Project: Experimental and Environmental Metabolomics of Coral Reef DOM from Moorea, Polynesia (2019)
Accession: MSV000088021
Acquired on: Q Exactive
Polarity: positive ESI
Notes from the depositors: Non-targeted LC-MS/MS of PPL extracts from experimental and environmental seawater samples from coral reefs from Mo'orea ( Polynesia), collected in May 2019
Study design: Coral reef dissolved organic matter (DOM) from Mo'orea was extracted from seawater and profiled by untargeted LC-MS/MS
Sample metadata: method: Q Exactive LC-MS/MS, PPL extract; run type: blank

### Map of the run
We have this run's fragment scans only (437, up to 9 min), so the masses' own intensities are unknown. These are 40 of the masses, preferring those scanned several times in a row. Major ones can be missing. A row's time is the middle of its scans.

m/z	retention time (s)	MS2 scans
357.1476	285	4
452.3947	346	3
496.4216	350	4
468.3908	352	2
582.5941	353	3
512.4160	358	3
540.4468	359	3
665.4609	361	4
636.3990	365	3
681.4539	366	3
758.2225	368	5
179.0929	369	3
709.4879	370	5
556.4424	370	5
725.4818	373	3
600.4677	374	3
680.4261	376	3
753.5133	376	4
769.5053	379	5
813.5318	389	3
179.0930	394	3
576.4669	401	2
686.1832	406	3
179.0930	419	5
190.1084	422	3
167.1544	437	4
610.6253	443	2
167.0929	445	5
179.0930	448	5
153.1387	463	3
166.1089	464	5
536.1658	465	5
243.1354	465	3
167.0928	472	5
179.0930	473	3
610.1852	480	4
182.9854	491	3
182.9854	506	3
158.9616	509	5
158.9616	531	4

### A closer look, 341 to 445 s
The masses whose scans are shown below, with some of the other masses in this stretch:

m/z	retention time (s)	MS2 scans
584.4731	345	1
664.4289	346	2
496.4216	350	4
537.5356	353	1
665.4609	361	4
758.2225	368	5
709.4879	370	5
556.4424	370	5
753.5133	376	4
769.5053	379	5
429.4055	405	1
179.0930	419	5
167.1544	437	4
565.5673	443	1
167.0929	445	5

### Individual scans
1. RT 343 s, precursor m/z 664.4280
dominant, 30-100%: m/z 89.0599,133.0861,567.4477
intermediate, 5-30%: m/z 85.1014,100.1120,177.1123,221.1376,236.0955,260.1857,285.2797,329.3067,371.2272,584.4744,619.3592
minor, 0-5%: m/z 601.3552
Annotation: The ion is C30H66NO12S+. Class: Organic sulfuric acids and derivatives.
Peaks: 85.1014: C6H13+ | 89.0599: C4H9O2+ | 177.1123: C8H17O4+ | 221.1376: C10H21O5+ | 236.0955: C9H18NO4S+ | 260.1857: C13H26NO4+ | 285.2797: C18H37O2+ | 371.2272: C16H35O9+ | 567.4477: C30H63O9+ (H3NO3S lost)

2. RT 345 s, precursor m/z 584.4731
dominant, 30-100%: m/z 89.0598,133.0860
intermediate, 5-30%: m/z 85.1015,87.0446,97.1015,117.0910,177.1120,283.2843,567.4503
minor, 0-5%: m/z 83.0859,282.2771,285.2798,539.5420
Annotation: The ion is C30H66NO9+. Class: Organooxygen compounds.
Peaks: 83.0859: C6H11+ | 85.1015: C6H13+ | 87.0446: C4H7O2+ | 89.0598: C4H9O2+ | 97.1015: C7H13+ | 117.0910: C6H13O2+ | 177.1120: C8H17O4+ | 285.2798: C18H37O2+

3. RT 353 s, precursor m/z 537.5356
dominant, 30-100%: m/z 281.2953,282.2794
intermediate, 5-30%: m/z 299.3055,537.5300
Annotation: The ion is C34H69N2O2+. Class: Fatty Acyls.
Peaks: 281.2953: C18H37N2+ | 282.2794: C18H36NO+ | 299.3055: C18H39N2O+ | 537.5300: C34H69N2O2+ (precursor)

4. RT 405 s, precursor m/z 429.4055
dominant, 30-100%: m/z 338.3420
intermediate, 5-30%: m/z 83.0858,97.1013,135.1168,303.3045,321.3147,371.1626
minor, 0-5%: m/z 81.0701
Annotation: The ion is C25H53N2O3+.
Peaks: 81.0701: C6H9+ | 83.0858: C6H11+ | 97.1013: C7H13+ | 135.1168: C10H15+ | 303.3045: C22H39+ | 321.3147: C22H41O+ | 338.3420: C22H44NO+ (C3H9NO2 lost)

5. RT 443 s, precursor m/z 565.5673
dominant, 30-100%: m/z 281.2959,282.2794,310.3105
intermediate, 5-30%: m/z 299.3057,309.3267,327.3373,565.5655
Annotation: The ion is C36H73N2O2+. Class: Fatty Acyls.
Peaks: 281.2959: C18H37N2+ | 282.2794: C18H36NO+ | 299.3057: C18H39N2O+ | 309.3267: C20H41N2+ | 310.3105: C20H40NO+ | 327.3373: C20H43N2O+ | 565.5655: C36H73N2O2+ (precursor)

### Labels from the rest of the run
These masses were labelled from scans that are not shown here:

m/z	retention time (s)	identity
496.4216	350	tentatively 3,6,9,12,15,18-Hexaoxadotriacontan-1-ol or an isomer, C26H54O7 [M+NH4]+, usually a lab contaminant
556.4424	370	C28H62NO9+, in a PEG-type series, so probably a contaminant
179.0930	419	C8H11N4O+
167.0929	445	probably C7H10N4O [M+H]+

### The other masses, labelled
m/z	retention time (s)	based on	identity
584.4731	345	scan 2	C30H66NO9+, in a PEG-type series, so probably a contaminant
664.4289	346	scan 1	C30H66NO12S+, in a PEG-type series, so probably a contaminant
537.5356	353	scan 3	C34H69N2O2+
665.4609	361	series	probably an ethoxylated polymer, one of a series with steps of C2H4O
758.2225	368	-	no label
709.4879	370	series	probably an ethoxylated polymer, one of a series with steps of C2H4O
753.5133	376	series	probably an ethoxylated polymer, one of a series with steps of C2H4O
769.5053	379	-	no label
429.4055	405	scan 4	C25H53N2O3+
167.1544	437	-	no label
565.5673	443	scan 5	C36H73N2O2+